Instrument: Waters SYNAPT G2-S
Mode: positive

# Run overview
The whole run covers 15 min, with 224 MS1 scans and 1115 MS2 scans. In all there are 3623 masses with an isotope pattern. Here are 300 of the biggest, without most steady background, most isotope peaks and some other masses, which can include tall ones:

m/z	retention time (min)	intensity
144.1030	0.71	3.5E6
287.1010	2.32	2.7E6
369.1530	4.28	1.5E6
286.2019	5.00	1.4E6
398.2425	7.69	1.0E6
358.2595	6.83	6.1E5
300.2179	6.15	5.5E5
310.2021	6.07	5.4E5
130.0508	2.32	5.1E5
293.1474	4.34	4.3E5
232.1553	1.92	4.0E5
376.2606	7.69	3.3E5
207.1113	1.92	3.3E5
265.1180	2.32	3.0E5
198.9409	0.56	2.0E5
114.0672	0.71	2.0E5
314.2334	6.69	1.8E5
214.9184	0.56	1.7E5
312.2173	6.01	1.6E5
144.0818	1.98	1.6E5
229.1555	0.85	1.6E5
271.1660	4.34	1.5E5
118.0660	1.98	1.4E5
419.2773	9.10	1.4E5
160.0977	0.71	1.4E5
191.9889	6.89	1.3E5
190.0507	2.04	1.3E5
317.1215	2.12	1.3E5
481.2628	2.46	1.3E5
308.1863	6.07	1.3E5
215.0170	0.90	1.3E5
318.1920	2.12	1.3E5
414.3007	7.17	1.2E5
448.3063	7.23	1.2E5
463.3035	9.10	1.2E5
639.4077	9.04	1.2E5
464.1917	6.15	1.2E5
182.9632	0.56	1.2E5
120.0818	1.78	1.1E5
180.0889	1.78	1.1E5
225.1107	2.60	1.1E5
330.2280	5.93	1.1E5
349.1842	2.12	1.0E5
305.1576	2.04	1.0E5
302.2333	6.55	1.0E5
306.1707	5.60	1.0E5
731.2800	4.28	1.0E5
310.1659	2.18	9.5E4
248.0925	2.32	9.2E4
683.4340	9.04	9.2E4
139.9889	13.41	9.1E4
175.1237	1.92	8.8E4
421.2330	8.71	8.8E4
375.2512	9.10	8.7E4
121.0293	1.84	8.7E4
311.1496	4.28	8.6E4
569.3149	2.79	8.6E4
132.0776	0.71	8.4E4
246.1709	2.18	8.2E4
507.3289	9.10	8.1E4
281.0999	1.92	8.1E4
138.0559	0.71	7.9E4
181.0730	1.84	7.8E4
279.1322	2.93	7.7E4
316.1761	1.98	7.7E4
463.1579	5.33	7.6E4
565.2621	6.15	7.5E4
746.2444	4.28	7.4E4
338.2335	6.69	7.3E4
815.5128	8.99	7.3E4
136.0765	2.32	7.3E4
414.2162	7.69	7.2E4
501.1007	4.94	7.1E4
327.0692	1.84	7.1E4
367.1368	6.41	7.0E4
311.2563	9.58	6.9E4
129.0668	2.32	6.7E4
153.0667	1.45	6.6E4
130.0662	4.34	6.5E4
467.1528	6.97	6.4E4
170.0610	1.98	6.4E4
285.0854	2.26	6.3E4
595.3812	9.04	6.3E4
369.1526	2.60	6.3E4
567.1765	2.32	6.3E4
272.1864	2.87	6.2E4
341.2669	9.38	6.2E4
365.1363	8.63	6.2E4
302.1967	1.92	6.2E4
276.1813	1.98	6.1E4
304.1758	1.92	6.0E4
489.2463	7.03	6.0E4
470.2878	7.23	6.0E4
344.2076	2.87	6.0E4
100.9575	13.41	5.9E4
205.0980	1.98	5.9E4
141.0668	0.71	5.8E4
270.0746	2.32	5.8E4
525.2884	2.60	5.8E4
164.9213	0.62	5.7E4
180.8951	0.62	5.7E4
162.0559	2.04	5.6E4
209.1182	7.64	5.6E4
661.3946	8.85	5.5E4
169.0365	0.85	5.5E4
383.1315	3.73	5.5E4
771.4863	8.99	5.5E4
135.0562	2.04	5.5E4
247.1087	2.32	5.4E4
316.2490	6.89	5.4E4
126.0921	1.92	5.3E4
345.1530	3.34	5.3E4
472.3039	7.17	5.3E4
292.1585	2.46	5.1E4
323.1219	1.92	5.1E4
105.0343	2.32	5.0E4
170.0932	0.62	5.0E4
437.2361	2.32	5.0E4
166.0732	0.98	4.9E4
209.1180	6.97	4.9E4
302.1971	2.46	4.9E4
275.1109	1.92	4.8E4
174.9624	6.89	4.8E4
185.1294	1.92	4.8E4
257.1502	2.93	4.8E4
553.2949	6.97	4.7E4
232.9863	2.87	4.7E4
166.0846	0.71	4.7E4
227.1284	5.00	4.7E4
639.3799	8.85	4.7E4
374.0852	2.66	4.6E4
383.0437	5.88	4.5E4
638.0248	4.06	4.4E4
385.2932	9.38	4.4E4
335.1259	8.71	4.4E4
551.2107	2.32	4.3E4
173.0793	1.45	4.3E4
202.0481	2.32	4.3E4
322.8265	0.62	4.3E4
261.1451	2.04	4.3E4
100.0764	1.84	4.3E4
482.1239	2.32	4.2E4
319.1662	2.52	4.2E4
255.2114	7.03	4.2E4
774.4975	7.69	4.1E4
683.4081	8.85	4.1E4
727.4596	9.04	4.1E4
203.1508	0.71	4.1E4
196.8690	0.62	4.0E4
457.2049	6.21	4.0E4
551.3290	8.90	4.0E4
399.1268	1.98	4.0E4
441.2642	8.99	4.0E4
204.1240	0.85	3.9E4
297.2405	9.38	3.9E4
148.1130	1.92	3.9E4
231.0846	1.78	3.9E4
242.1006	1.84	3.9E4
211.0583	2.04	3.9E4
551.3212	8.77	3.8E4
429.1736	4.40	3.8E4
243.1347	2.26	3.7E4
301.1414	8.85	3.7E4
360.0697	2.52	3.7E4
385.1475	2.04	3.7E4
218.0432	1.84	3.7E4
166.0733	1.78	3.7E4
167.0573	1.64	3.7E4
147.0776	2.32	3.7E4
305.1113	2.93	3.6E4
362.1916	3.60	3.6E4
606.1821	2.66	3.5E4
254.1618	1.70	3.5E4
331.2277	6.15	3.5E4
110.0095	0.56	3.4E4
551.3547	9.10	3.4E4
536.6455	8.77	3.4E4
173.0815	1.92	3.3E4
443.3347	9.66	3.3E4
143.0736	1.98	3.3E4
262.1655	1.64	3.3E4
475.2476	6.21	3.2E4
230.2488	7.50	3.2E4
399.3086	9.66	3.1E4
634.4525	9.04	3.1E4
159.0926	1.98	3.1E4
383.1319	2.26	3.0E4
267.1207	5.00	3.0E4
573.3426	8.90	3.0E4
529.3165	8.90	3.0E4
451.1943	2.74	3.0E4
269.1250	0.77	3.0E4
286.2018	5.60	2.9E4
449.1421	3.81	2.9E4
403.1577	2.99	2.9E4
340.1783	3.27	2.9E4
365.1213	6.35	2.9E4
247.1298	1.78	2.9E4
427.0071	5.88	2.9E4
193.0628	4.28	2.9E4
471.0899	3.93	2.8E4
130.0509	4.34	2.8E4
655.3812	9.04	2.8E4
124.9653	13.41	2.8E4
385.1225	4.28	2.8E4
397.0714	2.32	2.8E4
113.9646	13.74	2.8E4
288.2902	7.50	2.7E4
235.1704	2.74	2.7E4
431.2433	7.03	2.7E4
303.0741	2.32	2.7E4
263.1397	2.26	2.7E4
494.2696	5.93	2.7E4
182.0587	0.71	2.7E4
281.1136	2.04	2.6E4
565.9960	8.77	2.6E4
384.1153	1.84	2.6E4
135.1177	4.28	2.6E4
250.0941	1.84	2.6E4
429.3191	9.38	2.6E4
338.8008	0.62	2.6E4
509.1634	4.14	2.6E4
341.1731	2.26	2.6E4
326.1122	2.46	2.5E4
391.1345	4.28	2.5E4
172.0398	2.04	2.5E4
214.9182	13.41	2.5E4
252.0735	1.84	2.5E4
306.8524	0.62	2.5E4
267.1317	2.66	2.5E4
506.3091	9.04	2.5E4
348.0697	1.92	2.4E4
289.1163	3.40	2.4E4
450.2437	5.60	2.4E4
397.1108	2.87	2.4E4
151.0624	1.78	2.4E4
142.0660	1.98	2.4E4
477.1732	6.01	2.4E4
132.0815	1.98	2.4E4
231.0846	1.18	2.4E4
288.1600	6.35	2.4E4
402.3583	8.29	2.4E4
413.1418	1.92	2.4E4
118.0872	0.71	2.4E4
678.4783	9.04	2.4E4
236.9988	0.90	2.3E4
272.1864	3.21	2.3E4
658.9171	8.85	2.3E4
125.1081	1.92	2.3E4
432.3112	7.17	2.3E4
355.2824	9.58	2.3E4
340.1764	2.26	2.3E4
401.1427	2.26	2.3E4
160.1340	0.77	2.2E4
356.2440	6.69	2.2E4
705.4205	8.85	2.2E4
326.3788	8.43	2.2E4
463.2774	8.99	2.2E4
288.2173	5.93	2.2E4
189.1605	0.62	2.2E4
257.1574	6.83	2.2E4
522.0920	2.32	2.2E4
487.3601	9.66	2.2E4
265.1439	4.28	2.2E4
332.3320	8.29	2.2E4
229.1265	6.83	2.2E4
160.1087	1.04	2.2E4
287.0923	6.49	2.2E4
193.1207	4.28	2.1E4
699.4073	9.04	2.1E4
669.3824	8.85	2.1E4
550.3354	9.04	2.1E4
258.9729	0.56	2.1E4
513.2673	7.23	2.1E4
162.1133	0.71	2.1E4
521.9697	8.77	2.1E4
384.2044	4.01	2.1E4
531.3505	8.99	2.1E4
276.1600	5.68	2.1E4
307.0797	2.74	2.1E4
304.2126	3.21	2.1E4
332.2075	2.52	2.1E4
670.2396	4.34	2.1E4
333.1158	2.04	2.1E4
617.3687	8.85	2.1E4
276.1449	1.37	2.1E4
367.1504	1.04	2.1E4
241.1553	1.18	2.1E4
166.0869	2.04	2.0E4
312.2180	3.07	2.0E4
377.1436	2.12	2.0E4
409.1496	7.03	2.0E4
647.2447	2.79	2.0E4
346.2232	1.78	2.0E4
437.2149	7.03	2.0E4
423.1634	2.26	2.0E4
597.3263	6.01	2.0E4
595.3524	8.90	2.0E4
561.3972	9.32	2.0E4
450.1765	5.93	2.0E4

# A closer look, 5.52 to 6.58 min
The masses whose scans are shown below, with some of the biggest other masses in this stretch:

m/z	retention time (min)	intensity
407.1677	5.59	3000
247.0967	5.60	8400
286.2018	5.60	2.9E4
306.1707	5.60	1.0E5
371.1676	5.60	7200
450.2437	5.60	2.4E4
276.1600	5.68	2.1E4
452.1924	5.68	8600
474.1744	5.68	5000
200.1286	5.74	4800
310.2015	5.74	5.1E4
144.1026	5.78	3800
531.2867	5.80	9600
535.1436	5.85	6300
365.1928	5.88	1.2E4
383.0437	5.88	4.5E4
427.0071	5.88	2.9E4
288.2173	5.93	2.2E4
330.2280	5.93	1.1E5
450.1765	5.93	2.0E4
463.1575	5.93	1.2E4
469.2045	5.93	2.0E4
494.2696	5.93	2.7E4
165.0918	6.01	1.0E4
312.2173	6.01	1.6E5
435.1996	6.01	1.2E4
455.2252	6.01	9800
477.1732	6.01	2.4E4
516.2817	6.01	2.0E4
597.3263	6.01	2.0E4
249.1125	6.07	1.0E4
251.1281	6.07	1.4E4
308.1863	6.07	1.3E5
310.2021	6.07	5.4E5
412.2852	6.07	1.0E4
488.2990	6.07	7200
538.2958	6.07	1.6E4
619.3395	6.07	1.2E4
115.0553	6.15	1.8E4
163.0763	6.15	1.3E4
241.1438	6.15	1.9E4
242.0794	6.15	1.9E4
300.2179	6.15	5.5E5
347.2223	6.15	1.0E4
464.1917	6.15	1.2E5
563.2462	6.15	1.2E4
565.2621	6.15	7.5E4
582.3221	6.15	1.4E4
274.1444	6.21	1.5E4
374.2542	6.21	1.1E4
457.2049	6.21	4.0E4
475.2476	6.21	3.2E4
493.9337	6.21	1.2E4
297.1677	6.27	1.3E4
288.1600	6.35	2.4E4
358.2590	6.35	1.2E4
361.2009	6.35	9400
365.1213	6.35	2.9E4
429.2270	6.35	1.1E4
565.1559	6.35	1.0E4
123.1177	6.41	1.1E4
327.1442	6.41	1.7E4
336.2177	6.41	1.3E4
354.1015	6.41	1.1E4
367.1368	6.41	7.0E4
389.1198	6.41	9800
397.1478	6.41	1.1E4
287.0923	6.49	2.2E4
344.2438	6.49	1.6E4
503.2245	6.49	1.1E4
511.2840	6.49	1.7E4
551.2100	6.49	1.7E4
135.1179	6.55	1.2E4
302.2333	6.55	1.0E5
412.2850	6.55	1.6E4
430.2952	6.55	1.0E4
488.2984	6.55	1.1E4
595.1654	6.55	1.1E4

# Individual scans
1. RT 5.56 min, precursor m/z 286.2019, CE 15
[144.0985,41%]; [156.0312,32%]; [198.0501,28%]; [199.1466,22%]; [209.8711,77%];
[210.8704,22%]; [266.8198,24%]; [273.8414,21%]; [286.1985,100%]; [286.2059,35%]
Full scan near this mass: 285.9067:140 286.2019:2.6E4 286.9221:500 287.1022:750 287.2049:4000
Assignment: Ion formula C15H28NO4+; adduct and structure open. This scan alone may not settle the call. Much of the strong signal is not assigned to this ion.

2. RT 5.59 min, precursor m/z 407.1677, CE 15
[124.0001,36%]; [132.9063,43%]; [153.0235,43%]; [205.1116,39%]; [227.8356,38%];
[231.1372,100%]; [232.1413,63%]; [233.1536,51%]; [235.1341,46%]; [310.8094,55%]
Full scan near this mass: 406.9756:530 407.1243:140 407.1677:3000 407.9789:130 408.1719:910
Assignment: Losses from the precursor: C6H8O6 to 231.1372.

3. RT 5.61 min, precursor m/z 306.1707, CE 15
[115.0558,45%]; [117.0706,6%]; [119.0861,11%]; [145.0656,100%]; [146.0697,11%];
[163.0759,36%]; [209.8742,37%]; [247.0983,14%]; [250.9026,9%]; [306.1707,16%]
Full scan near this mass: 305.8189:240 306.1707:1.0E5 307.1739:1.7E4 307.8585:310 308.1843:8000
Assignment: Ion formula probably C17H24NO4+. This scan alone may not settle the call.
Peaks: m/z 117.0706 C9H9+ | m/z 119.0861 C9H11+ | m/z 145.0656 C10H9O+ | m/z 163.0759 C10H11O2+ | m/z 247.0983 C14H15O4+ (loss of C3H9N) | m/z 306.1707 C17H24NO4+ precursor

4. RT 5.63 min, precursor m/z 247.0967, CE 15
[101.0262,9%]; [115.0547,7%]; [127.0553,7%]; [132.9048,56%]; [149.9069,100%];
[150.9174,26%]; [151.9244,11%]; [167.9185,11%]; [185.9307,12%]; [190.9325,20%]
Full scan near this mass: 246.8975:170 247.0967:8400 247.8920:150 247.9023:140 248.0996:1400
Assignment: Elutes with scan 3, whose fragments include this mass, so it may be a piece formed before the scan. From this scan alone: Ion formula probably C14H15O4+. This scan alone may not settle the call. Much of the strong signal is not assigned to this ion.

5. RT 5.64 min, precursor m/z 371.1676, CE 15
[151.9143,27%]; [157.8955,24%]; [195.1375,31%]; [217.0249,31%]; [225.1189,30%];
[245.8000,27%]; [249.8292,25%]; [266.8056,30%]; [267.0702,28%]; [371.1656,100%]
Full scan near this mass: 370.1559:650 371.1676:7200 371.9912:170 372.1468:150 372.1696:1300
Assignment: Ion formula C16H28NaO8+; adduct and structure open. This scan alone may not settle the call. Much of the strong signal is not assigned to this ion.

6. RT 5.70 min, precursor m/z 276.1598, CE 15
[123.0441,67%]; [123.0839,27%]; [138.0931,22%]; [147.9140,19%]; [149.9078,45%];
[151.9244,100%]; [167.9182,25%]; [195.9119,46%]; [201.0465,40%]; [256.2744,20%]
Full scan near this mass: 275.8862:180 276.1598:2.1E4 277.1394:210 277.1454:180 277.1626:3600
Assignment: Ion formula C16H22NO3+; adduct and structure open. This scan alone may not settle the call. Much of the strong signal is not assigned to this ion.

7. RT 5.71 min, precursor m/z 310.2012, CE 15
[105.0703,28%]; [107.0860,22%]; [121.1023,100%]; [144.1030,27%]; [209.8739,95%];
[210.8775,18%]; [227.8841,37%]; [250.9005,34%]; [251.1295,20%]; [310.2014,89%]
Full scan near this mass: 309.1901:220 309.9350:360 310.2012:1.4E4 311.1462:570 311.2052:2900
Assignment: Tentatively the lipid CAR 10:3 (C17H27NO4, [M+H]+).
Peaks: m/z 105.0703 C8H9+ | m/z 107.0860 C8H11+ | m/z 121.1023 C9H13+ | m/z 144.1030 C7H14NO2+ | m/z 251.1295 C14H19O4+ (loss of C3H9N) | m/z 310.2014 C17H28NO4+ precursor

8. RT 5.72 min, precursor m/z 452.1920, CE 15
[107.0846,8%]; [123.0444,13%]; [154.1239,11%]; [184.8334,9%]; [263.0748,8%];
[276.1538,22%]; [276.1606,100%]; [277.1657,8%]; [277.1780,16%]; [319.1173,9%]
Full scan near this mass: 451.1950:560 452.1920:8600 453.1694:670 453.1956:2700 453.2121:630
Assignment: Likely formula C22H29NO9 ([M+H]+, ion C22H30NO9+). Class: Organooxygen compounds. This scan alone may not settle the call.
Peaks: m/z 107.0846 C8H11+ | m/z 123.0444 C7H7O2+ | m/z 154.1239 C9H16NO+ | m/z 263.0748 C10H15O8+ | m/z 276.1606 C16H22NO3+ | m/z 277.1780 C17H25O3+ | m/z 319.1173 C17H19O6+

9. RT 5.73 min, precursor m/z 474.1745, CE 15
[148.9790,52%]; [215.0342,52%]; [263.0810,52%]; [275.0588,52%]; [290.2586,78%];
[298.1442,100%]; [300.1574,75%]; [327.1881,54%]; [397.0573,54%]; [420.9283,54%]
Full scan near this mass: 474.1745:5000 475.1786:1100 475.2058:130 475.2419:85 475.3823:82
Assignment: Appears at about the same time as scan 8, and together they fit one molecule, C22H29NO9, as [M+H]+ there and [M+Na]+ here. So this ion is probably C22H29NNaO9+.

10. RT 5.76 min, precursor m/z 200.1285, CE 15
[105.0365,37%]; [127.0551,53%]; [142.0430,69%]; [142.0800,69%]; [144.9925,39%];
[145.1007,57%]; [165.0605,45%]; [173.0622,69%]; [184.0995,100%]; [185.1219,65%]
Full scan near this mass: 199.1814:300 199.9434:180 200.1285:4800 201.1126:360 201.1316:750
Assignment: Ion formula probably C10H18NO3+. This scan alone may not settle the call. Much of the strong signal is not assigned to this ion.

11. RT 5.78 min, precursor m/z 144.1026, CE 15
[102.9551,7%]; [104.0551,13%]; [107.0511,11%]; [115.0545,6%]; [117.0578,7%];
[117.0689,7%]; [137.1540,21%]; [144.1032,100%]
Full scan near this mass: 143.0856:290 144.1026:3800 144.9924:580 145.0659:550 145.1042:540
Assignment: Ion formula C7H14NO2+; adduct and structure open. This scan alone may not settle the call.

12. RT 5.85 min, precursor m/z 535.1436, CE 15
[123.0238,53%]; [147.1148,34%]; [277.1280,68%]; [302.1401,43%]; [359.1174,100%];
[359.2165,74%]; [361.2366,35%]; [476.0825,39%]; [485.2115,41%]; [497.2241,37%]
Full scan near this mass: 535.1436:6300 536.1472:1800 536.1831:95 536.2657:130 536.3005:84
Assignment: Ion formula probably C25H27O13+. This scan alone may not settle the call. Much of the strong signal is not assigned to this ion.

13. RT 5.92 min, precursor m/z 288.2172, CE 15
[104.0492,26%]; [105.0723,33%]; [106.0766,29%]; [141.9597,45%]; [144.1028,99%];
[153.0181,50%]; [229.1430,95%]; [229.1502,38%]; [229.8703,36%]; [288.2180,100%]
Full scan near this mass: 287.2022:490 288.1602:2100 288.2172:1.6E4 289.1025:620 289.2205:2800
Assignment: Ion formula probably C15H30NO4+.

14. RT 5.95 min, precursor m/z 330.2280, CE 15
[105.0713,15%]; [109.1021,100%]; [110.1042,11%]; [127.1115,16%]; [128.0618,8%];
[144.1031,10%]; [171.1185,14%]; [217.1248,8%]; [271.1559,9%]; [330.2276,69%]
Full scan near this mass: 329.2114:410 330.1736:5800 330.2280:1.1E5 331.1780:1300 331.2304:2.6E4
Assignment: Ion formula C17H32NO5+; adduct and structure open. This scan alone may not settle the call.
Peaks: m/z 105.0713 C8H9+ | m/z 109.1021 C8H13+ | m/z 127.1115 C8H15O+ | m/z 144.1031 C7H14NO2+ | m/z 171.1185 C13H15+ | m/z 271.1559 C14H23O5+ (loss of C3H9N) | m/z 330.2276 C17H32NO5+ precursor

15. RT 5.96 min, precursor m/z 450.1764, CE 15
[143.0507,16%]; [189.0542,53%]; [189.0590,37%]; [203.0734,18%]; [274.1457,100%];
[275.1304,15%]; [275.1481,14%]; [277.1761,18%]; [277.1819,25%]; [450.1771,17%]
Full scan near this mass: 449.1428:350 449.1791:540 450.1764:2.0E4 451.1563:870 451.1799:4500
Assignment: Ion formula C22H28NO9+; adduct and structure open. This scan alone may not settle the call.
Peaks: m/z 143.0507 C10H7O+ | m/z 189.0542 C11H9O3+ | m/z 274.1457 C16H20NO3+ | m/z 277.1819 C17H25O3+ | m/z 450.1771 C22H28NO9+ precursor

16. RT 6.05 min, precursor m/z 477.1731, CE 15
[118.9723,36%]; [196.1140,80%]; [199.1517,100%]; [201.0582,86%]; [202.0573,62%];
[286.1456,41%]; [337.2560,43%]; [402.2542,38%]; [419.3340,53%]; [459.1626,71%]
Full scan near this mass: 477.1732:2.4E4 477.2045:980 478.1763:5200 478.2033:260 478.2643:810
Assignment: Ion formula probably C22H30NaO10+. This scan alone may not settle the call. Much of the strong signal is not assigned to this ion.

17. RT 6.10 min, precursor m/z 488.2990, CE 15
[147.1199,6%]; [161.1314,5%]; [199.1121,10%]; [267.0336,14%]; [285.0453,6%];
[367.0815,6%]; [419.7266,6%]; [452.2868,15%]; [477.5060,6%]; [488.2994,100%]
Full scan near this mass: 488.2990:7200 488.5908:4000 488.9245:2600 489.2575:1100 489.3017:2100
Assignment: Unassigned. The spectrum may be mixed.

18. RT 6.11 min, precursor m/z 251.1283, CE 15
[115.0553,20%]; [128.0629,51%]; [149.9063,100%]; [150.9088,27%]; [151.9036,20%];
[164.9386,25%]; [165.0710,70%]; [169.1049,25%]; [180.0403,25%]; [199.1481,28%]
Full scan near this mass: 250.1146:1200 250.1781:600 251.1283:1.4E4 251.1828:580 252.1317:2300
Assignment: Ion formula probably C14H19O4+. Much of the strong signal is not assigned to this ion.

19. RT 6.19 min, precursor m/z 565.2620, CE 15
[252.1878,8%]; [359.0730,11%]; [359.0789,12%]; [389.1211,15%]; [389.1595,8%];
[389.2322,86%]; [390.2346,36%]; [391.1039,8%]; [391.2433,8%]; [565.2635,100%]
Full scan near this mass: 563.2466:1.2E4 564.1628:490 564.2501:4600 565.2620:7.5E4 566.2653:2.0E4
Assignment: Ion formula probably C27H42NaO11+.
Peaks: m/z 389.1211 C18H22NaO8+ | m/z 389.1595 C19H26NaO7+ | m/z 391.2433 C21H36NaO5+ | m/z 565.2635 C27H42NaO11+ precursor

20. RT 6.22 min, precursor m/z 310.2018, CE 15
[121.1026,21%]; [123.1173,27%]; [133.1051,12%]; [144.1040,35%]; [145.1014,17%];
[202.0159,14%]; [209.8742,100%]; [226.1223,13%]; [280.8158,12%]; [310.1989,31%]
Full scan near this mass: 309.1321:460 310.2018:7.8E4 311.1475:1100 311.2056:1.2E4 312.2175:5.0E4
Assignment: Ion formula probably C17H28NO4+. This scan alone may not settle the call. Much of the strong signal is not assigned to this ion.

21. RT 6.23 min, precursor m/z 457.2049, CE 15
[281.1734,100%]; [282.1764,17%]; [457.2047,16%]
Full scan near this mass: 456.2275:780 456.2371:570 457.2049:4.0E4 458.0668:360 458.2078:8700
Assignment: Likely metal adduct ion.

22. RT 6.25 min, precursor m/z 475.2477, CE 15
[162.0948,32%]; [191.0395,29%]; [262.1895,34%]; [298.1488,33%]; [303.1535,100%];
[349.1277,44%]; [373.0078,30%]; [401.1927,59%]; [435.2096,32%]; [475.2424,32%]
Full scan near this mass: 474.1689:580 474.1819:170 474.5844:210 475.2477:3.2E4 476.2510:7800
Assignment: Likely formula C22H38N2O7S ([M+H]+, ion C22H39N2O7S+). This scan alone may not settle the call.
Possible structures for C22H38N2O7S [M+H]+ (probability): CCCCCC=CC(CC(=O)OC(CC(=O)[O-])C[N+](C)(C)C)SCC(NC(C)=O)C(=O)O (in silico): 12% | none of these: 88%
Peaks: m/z 162.0948 C7H16NOS+ | m/z 298.1488 C15H24NO3S+ | m/z 303.1535 C13H23N2O6+ | m/z 475.2424 C22H39N2O7S+ precursor

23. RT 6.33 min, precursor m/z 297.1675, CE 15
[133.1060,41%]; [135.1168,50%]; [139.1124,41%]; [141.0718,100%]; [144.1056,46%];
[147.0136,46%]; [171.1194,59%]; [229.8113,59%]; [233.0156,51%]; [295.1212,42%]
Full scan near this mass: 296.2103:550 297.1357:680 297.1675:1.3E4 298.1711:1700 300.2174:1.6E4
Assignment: Losses from the precursor: C6H10O5 to 135.1168. Fragments with one fitting formula: 135.1168 C10H15+.

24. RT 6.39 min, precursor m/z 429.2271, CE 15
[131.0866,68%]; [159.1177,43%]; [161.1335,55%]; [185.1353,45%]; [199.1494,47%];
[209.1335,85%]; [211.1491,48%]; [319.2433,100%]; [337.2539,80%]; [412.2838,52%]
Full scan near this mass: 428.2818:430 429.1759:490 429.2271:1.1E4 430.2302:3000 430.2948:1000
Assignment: Ion formula probably C25H33O6+.
Peaks: m/z 131.0866 C10H11+ | m/z 159.1177 C12H15+ | m/z 161.1335 C12H17+ | m/z 199.1494 C15H19+ | m/z 209.1335 C16H17+ | m/z 211.1491 C16H19+

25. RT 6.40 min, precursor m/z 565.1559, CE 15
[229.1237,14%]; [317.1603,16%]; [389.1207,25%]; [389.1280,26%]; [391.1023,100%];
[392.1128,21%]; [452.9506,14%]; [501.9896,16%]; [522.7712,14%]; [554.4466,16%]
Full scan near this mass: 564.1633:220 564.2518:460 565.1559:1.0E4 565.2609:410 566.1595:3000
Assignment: Losses from the precursor: C6H8O6 to 389.1280.

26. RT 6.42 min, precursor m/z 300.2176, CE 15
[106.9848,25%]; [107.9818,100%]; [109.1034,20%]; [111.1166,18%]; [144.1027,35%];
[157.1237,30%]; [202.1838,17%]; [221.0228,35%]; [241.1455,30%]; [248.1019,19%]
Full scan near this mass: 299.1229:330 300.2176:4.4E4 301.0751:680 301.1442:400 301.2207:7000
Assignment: Ion formula probably C16H30NO4+. This scan alone may not settle the call. Much of the strong signal is not assigned to this ion.

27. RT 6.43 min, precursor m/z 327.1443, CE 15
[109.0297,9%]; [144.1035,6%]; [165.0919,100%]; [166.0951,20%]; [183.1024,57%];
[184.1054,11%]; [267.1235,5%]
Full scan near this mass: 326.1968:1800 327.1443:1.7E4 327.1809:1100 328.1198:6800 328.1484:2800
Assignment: Losses from the precursor: C6H10O5 to 165.0919. Fragments with one fitting formula: 109.0297 C6H5O2+.

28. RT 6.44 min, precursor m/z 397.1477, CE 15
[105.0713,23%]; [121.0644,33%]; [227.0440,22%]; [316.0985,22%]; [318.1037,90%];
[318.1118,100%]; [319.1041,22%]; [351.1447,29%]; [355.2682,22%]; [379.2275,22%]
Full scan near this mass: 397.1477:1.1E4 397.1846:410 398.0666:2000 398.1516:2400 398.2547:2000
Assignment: Losses from the precursor: CH2O2 to 351.1447.

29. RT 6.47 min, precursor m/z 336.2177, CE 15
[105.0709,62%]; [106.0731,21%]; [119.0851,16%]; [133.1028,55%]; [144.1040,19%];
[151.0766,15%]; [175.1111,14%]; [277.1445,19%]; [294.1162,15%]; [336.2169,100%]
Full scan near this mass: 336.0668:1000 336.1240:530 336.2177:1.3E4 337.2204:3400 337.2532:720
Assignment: Ion formula probably C19H30NO4+.

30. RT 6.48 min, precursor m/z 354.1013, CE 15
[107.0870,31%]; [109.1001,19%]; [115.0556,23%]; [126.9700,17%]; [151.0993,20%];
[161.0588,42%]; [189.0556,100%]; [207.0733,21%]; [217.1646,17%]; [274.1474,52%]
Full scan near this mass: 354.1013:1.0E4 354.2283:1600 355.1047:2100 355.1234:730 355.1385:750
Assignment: Likely formula C16H19NO6S ([M+H]+, ion C16H20NO6S+). This scan alone may not settle the call.
Peaks: m/z 107.0870 C8H11+ | m/z 109.1001 C8H13+ | m/z 115.0556 C9H7+ | m/z 126.9700 CH3O5S+ | m/z 161.0588 C10H9O2+ | m/z 189.0556 C11H9O3+

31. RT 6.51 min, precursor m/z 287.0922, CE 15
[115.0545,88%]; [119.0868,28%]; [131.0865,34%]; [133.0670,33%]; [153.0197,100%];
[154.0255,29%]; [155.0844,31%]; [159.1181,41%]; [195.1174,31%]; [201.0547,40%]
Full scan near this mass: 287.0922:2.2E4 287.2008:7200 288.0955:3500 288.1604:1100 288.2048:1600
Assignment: Ion formula probably C16H15O5+.

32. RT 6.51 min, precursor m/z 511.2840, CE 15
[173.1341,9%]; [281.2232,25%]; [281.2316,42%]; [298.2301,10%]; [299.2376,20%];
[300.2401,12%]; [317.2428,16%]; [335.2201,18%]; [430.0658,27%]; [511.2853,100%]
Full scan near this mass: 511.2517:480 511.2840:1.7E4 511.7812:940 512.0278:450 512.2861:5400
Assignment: Not annotated.

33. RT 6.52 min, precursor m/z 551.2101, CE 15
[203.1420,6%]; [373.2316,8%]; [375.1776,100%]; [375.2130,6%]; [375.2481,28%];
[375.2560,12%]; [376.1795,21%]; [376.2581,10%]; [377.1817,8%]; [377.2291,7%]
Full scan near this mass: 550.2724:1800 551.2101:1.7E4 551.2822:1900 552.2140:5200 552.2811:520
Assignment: Ion formula probably C25H36NaO12+.
Peaks: m/z 375.1776 C19H28NaO6+ | m/z 375.2130 C20H32NaO5+

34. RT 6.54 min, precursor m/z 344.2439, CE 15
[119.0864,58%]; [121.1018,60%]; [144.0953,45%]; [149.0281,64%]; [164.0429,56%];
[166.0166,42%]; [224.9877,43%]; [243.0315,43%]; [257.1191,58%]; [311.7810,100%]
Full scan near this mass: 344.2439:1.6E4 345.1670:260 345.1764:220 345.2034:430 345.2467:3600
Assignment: Fragments with one fitting formula: 121.1018 C9H13+, 119.0864 C9H11+.

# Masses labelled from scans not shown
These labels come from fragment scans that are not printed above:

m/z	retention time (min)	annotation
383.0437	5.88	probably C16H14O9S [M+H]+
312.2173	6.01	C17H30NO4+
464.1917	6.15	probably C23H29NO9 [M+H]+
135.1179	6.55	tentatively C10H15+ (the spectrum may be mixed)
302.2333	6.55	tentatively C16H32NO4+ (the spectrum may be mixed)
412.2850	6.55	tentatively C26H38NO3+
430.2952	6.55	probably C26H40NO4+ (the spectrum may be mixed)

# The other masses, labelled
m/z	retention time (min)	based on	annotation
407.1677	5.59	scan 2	no label
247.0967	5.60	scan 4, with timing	C14H15O4+, probably an in-source fragment of the molecule that gives 306.1707 (tentatively C17H24NO4+)
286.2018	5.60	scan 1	probably C15H28NO4+ (the spectrum may be mixed)
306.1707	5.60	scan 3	tentatively C17H24NO4+
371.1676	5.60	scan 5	probably C16H28NaO8+ (the spectrum may be mixed)
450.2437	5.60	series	likely an ethoxylated polymer, one of a series with steps of C2H4O
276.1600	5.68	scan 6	probably C16H22NO3+ (the spectrum may be mixed)
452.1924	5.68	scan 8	probably C22H29NO9 [M+H]+
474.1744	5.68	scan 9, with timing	probably [M+Na]+ of the molecule that gives 452.1924 (C22H29NO9)
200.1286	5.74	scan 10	tentatively C10H18NO3+ (the spectrum may be mixed)
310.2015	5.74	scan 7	tentatively CAR 10:3, C17H27NO4 [M+H]+
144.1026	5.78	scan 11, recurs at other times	probably C7H14NO2+ (perhaps background, or a peak's tail)
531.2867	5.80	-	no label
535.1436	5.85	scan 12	tentatively C25H27O13+ (the spectrum may be mixed)
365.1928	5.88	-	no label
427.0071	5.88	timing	probably [M+2Na-H]+ of the molecule that gives 383.0437 (C16H14O9S)
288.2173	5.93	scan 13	tentatively C15H30NO4+
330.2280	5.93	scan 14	probably C17H32NO5+
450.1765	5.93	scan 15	probably C22H28NO9+
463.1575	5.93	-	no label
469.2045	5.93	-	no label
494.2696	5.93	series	likely an ethoxylated polymer, one of a series with steps of C2H4O
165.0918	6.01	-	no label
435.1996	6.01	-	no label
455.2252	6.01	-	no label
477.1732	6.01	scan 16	tentatively C22H30NaO10+ (the spectrum may be mixed)
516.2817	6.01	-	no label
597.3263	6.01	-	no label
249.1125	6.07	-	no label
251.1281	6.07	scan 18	tentatively C14H19O4+ (the spectrum may be mixed)
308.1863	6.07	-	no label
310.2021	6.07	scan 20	tentatively C17H28NO4+ (the spectrum may be mixed)
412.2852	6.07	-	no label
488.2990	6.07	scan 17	no label
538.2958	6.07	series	likely an ethoxylated polymer, one of a series with steps of C2H4O
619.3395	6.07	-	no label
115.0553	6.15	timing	probably an in-source fragment of the molecule that gives 251.1281 (tentatively C14H19O4+)
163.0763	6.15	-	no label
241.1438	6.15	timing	probably an in-source fragment of the molecule that gives 300.2179 (tentatively C16H30NO4+)
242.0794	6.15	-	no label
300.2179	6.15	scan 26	tentatively C16H30NO4+ (the spectrum may be mixed)
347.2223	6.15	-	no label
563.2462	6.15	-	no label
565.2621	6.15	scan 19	tentatively C27H42NaO11+
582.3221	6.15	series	likely an ethoxylated polymer, one of a series with steps of C2H4O
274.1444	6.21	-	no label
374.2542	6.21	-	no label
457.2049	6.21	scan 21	probably a metal adduct ion
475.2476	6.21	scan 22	probably C22H38N2O7S [M+H]+
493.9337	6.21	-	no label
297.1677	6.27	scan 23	no label
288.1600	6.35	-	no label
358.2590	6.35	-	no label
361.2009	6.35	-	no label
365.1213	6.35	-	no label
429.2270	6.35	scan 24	tentatively C25H33O6+
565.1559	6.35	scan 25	no label
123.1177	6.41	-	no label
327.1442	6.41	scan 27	no label
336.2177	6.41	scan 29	tentatively C19H30NO4+
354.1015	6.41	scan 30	probably C16H19NO6S [M+H]+
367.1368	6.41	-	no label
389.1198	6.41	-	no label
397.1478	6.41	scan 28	no label
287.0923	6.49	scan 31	tentatively C16H15O5+
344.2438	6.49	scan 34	no label
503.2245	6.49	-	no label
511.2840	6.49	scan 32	no label
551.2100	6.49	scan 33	tentatively C25H36NaO12+
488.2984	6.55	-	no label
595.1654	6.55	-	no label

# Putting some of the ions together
- At 5.68 min, 2 masses probably come from one molecule, C22H29NO9: 452.1924 [M+H]+ and 474.1744 [M+Na]+.
- At 5.88 min, 2 masses probably come from one molecule, C16H14O9S: 383.0437 [M+H]+ and 427.0071 [M+2Na-H]+.